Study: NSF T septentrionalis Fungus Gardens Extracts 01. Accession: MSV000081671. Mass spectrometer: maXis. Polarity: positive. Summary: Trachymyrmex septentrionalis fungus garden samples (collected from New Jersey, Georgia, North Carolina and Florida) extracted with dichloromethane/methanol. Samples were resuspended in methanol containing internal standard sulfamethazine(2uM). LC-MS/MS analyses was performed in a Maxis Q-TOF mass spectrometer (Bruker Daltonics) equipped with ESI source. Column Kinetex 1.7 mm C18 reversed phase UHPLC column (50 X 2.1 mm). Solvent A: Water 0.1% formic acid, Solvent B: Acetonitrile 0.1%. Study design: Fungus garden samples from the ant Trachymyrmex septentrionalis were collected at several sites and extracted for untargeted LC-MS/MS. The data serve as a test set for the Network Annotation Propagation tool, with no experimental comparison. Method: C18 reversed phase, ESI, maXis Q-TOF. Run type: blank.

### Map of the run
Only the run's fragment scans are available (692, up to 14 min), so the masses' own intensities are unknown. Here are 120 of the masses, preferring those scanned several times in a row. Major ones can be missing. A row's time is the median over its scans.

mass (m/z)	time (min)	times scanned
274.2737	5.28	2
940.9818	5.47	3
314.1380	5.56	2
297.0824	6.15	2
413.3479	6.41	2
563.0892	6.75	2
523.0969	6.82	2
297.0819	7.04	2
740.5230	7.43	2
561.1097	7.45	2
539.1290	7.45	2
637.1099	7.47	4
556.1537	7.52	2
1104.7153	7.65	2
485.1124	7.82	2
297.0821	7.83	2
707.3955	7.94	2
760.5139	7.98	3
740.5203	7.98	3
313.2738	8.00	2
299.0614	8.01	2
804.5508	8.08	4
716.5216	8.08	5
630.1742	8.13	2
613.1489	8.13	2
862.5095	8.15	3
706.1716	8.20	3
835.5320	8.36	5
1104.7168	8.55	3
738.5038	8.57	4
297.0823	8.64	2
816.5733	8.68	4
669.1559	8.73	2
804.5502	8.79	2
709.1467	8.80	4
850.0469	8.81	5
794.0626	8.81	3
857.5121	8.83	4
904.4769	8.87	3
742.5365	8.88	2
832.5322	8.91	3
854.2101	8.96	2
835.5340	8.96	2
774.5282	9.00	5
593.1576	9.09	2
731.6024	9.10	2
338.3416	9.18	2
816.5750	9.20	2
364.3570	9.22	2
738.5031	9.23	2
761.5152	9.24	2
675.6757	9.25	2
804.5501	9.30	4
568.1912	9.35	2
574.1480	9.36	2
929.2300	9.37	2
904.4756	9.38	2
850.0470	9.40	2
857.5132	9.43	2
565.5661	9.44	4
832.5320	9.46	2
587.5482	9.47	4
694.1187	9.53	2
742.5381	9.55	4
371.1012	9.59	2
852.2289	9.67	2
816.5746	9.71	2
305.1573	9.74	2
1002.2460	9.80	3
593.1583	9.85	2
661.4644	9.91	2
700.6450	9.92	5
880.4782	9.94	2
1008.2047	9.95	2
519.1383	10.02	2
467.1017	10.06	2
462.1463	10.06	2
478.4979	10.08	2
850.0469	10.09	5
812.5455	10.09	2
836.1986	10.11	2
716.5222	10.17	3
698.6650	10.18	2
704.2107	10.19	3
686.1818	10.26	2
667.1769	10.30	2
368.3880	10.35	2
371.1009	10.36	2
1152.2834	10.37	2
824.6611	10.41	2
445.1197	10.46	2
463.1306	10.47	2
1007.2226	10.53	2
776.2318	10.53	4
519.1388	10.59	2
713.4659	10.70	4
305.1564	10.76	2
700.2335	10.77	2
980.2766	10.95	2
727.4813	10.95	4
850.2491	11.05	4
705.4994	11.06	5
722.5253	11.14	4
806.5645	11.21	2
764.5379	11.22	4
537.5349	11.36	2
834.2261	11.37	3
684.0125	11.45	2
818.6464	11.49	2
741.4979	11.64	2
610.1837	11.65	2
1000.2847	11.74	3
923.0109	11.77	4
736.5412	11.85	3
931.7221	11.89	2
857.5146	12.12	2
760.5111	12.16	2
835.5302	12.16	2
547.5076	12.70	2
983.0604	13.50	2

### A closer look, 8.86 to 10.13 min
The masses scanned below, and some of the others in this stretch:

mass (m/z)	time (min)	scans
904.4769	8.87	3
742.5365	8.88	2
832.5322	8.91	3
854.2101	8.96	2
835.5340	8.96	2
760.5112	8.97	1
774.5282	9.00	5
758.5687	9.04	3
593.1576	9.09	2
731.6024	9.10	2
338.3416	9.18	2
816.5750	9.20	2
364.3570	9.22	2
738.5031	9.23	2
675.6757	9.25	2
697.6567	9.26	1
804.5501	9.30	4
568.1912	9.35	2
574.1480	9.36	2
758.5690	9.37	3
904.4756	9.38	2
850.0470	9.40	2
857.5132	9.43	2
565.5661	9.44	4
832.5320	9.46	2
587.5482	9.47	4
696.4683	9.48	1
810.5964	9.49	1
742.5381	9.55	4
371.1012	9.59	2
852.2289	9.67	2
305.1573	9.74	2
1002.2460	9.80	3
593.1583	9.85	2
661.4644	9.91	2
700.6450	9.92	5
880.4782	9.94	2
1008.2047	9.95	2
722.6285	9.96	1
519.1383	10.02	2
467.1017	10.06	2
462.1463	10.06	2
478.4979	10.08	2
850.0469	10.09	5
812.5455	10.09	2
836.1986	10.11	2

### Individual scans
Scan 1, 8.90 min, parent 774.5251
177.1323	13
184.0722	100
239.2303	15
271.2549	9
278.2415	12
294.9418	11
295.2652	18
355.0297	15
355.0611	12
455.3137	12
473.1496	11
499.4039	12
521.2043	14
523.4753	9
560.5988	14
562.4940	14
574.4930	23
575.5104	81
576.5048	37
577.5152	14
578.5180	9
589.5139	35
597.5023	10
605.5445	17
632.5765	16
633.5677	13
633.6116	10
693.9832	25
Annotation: Lipid: PS 35:2 (C41H76NO10P, [M+H]+).
Assigned peaks:
455.3137 C22H48O7P+
499.4039 C32H53NO3+•
562.4940 C32H69NO4P+
574.4930 C33H69NO4P+

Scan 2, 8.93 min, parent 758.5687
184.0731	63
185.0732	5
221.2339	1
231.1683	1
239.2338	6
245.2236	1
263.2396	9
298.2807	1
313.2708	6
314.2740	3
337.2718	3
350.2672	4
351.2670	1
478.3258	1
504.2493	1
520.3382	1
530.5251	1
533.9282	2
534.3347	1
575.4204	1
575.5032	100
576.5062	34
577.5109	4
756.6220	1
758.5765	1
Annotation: phosphatidylcholine; PC 34:2; C42H80NO8P; [M+H]+.
Assigned peaks:
184.0731 C5H15NO4P+
575.5032 C37H67O4+
758.5765 C42H81NO8P+ (precursor)

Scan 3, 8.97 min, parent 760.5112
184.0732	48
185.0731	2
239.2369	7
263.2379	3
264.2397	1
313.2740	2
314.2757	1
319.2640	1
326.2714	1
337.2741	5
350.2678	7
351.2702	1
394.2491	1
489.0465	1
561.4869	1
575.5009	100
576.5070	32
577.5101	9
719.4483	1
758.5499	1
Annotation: Fragments are those of a phosphatidylserine. Mass fits PS 34:2, C40H74NO10P, as [M+H]+.
Assigned peaks:
239.2369 C16H31O+
337.2741 C21H37O3+
350.2678 C21H36NO3+
575.5009 C37H67O4+

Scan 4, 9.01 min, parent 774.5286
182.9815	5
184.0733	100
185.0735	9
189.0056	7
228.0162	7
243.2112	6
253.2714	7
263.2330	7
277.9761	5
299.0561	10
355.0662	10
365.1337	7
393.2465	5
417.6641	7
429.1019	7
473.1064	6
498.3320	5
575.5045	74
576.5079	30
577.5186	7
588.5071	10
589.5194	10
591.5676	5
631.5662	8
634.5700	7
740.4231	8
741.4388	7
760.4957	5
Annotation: [M+H]+ of PS 35:2, C41H76NO10P.
Assigned peaks:
184.0733 C5H15NO4P+
243.2112 C18H27+
299.0561 C16H11O6+
498.3320 C27H49NO5P+
575.5045 C37H67O4+
577.5186 C37H69O4+
589.5194 C38H69O4+
591.5676 C39H75O3+

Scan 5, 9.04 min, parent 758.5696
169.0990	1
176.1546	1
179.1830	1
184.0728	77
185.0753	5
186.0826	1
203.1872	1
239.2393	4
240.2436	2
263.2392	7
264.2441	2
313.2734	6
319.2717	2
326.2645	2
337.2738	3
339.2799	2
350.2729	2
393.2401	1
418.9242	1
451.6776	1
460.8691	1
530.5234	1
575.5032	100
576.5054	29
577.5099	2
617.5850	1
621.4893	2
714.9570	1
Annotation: [M+H]+ of PC 34:2, C42H80NO8P (rule-based lipid annotation).
Assigned peaks:
184.0728 C5H15NO4P+
313.2734 C19H37O3+
575.5032 C37H67O4+

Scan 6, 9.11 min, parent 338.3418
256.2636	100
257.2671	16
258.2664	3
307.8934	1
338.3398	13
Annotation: [M+H]+ of C22H43NO; probably N-cyclohexylhexadecanamide, CCCCCCCCCCCCCCCC(=O)NC1CCCCC1 or a near isomer. Likely class: Fatty Acyls.
Assigned peaks:
256.2636 C16H34NO+
338.3398 C22H44NO+ (precursor)

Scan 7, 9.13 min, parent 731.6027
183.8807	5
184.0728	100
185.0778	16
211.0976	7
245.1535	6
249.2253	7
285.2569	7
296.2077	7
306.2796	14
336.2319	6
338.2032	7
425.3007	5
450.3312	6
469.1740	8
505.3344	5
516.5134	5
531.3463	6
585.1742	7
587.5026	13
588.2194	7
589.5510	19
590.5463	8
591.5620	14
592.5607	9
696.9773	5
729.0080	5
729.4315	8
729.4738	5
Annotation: Fragments are those of a sphingomyelin. Mass fits SM 36:1;O2, C41H83N2O6P, as [M+H]+.
Assigned peaks:
184.0728 C5H15NO4P+
245.1535 C16H21O2+
285.2569 C21H33+
306.2796 C20H36NO+
336.2319 C23H30NO+
425.3007 C21H46O6P+
516.5134 C35H66NO+

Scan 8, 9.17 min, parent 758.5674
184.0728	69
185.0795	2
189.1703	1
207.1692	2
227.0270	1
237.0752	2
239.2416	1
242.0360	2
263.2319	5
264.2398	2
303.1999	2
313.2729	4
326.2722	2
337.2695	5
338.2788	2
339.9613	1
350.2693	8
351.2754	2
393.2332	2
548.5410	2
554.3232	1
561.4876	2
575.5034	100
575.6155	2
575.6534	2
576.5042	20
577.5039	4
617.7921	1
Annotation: Lipid: PC 34:2 (C42H80NO8P, [M+H]+).
Assigned peaks:
184.0728 C5H15NO4P+
350.2693 C21H36NO3+
575.5034 C37H67O4+

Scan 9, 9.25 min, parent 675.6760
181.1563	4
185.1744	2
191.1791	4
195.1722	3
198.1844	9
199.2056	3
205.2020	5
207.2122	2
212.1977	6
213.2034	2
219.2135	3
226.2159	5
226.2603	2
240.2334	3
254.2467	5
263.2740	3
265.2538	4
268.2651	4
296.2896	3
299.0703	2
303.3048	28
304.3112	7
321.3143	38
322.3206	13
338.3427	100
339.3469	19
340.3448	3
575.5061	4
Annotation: Appears at about the same time as scan 6, and together they fit one molecule, C22H43NO, as [M+H]+ there and [2M+H]+ here. That would make the ion C44H87N2O2+.
Assigned peaks:
191.1791 C14H23+
198.1844 C12H24NO+
226.2159 C14H28NO+
254.2467 C16H32NO+
303.3048 C22H39+
321.3143 C22H41O+
338.3427 C22H44NO+

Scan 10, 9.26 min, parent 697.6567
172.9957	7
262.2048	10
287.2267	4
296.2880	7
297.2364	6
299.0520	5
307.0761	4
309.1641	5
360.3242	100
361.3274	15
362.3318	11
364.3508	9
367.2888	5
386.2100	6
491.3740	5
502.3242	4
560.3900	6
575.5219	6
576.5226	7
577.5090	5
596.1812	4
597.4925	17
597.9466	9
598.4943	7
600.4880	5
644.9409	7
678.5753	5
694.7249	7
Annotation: Ion formula C44H86N2NaO2+; adduct and structure open. This ion alone may not settle the call.

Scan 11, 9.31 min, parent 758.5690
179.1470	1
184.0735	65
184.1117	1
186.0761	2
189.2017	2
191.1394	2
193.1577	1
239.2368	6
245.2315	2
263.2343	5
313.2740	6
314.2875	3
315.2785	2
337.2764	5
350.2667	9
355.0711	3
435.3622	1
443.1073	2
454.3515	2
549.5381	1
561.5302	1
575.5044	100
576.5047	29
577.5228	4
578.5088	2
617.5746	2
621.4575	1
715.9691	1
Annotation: [M+H]+ of PC 34:2, C42H80NO8P (rule-based lipid annotation). Only the total of carbons and double bonds is known.
Assigned peaks:
184.0735 C5H15NO4P+
239.2368 C16H31O+
313.2740 C19H37O3+
575.5044 C37H67O4+

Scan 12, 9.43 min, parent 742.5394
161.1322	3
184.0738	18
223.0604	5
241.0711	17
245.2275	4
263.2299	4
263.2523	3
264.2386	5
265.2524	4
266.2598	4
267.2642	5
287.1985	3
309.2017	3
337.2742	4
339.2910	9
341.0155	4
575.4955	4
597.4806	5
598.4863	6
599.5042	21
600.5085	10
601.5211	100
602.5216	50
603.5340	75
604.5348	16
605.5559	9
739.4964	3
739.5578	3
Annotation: Ion formula C41H77NO8P+; adduct and structure open. Likely class: Glycerophospholipids.
Assigned peaks:
184.0738 C5H15NO4P+
223.0604 C11H11O5+
265.2524 C18H33O+
599.5042 C39H67O4+
601.5211 C39H69O4+
603.5340 C39H71O4+

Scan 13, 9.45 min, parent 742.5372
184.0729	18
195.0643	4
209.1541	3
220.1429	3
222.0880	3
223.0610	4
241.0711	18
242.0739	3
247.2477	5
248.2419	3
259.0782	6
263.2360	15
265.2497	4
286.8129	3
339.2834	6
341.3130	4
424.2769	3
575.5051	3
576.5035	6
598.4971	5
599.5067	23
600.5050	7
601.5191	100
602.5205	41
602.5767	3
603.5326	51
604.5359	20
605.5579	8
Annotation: Ion formula C41H77NO8P+; adduct and structure open.
Assigned peaks:
184.0729 C5H15NO4P+
263.2360 C18H31O+
598.4971 C35H69NO4P+
601.5191 C39H69O4+
603.5326 C39H71O4+

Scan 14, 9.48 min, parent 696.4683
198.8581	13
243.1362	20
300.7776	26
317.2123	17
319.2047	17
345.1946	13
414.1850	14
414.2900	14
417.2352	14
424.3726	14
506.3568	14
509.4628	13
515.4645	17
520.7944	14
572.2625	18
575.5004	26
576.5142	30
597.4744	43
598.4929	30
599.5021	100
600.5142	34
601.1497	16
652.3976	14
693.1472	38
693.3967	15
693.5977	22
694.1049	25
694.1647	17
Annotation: Ion formula probably C39H68O8P+. What was isolated is the M+1 isotope of that ion.

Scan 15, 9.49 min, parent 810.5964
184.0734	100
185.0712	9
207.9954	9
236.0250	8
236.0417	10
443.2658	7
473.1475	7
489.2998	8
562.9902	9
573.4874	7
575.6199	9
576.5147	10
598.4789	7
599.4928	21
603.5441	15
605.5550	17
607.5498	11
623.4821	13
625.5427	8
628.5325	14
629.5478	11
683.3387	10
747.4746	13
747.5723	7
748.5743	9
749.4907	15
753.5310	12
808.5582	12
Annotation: [M+H]+ of PC 38:4, C46H84NO8P (rule-based lipid annotation).
Assigned peaks:
184.0734 C5H15NO4P+
573.4874 C37H65O4+
598.4789 C31H69NO7P+
605.5550 C42H71NO+•
623.4821 C37H68O5P+
629.5478 C41H73O4+
753.5310 C42H76NO8P+•

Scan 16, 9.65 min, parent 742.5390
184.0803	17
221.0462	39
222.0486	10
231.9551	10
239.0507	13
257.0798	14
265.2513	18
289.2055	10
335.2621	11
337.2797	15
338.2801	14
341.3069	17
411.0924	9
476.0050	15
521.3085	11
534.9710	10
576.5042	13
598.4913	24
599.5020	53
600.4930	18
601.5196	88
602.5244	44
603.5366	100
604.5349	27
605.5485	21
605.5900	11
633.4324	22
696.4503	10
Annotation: Level 3: PE 36:3 | C41H76NO8P | [M+H]+.
Assigned peaks:
257.0798 C15H13O4+
265.2513 C18H33O+
338.2801 C17H41NO3P+
341.3069 C24H39N+•
599.5020 C39H67O4+
601.5196 C39H69O4+
602.5244 C35H73NO4P+
603.5366 C39H71O4+
605.5485 C39H73O4+

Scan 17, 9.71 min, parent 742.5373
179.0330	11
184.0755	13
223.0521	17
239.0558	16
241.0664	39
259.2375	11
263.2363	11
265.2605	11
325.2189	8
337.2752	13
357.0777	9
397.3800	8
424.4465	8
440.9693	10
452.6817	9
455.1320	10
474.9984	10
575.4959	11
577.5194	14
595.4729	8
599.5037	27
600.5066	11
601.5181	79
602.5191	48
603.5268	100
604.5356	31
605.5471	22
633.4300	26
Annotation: Ion formula C41H77NO8P+; adduct and structure open. Likely class: Glycerophospholipids.
Assigned peaks:
179.0330 C9H7O4+
184.0755 C12H10NO+
223.0521 C11H12O3P+
263.2363 C18H31O+
577.5194 C37H69O4+
595.4729 C39H63O4+
599.5037 C39H67O4+
601.5181 C39H69O4+
605.5471 C39H73O4+

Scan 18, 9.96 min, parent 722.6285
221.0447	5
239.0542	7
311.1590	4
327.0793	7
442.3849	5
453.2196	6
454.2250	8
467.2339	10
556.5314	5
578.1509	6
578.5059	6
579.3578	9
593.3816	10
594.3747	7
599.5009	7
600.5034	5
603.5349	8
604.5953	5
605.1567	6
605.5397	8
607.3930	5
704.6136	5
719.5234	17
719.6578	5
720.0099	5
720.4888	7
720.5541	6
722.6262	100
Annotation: Ion formula probably C42H85NNaO6+. This ion alone may not settle the call.

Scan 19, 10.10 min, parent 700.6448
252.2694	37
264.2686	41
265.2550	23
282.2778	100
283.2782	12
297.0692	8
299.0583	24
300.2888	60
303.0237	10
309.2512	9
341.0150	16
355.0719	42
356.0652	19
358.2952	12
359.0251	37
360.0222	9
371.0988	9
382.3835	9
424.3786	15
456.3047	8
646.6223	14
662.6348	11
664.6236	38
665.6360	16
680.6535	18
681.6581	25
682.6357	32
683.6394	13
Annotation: Ion formula C42H86NO6+; adduct and structure open.
Assigned peaks:
252.2694 C17H34N+
264.2686 C18H34N+
282.2778 C18H36NO+
300.2888 C18H38NO2+
358.2952 C20H40NO4+
664.6236 C42H82NO4+
682.6357 C42H84NO5+

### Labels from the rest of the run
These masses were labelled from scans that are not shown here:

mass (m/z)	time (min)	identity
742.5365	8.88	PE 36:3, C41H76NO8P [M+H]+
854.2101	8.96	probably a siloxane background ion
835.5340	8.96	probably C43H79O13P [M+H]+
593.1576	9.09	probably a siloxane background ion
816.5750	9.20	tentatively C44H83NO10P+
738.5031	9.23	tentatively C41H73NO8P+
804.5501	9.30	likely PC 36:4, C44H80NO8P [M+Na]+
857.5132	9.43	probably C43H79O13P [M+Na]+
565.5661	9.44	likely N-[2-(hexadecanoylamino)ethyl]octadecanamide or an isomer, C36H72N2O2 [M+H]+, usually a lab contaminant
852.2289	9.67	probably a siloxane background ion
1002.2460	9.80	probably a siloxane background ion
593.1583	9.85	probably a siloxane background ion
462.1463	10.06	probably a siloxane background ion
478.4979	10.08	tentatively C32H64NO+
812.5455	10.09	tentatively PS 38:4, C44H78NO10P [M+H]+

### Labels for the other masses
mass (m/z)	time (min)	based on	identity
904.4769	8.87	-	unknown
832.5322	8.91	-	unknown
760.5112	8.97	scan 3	PS 34:2, C40H74NO10P [M+H]+
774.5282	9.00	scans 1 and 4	PS 35:2, C41H76NO10P [M+H]+
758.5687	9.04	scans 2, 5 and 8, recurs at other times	PC 34:2, C42H80NO8P [M+H]+ (perhaps background, or a peak's tail)
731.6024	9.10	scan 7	SM 36:1;O2, C41H83N2O6P [M+H]+
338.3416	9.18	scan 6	likely N-cyclohexylhexadecanamide or an isomer, C22H43NO [M+H]+, usually a lab contaminant
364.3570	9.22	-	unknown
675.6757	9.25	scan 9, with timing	probably [2M+H]+ of the molecule that gives 338.3416 (likely N-cyclohexylhexadecanamide or an isomer), usually a lab contaminant
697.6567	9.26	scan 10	probably C44H86N2NaO2+
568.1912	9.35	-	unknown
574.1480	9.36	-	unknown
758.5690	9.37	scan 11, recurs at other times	PC 34:2, C42H80NO8P [M+H]+ (perhaps background, or a peak's tail)
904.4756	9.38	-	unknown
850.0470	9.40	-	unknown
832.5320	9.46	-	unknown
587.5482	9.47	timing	probably [M+Na]+ of the molecule that gives 565.5661 (likely N-[2-(hexadecanoylamino)ethyl]octadecanamide or an isomer), usually a lab contaminant
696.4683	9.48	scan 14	perhaps an isotope peak of C39H68O8P+
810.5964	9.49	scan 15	PC 38:4, C46H84NO8P [M+H]+
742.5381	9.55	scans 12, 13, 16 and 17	PE 36:3, C41H76NO8P [M+H]+
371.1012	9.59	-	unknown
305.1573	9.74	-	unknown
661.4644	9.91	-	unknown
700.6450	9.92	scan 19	C42H86NO6+
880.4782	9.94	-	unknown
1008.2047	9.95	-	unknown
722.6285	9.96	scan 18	tentatively C42H85NNaO6+
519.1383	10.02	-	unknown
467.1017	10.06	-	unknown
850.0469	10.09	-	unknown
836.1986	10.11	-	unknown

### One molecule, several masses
- At 9.18 min, 2 masses probably come from one molecule, likely N-cyclohexylhexadecanamide or an isomer (C22H43NO), usually a lab contaminant: 338.3416 [M+H]+ and 675.6757 [2M+H]+.
- At 9.44 min, 2 masses probably come from one molecule, likely N-[2-(hexadecanoylamino)ethyl]octadecanamide or an isomer (C36H72N2O2), usually a lab contaminant: 565.5661 [M+H]+ and 587.5482 [M+Na]+.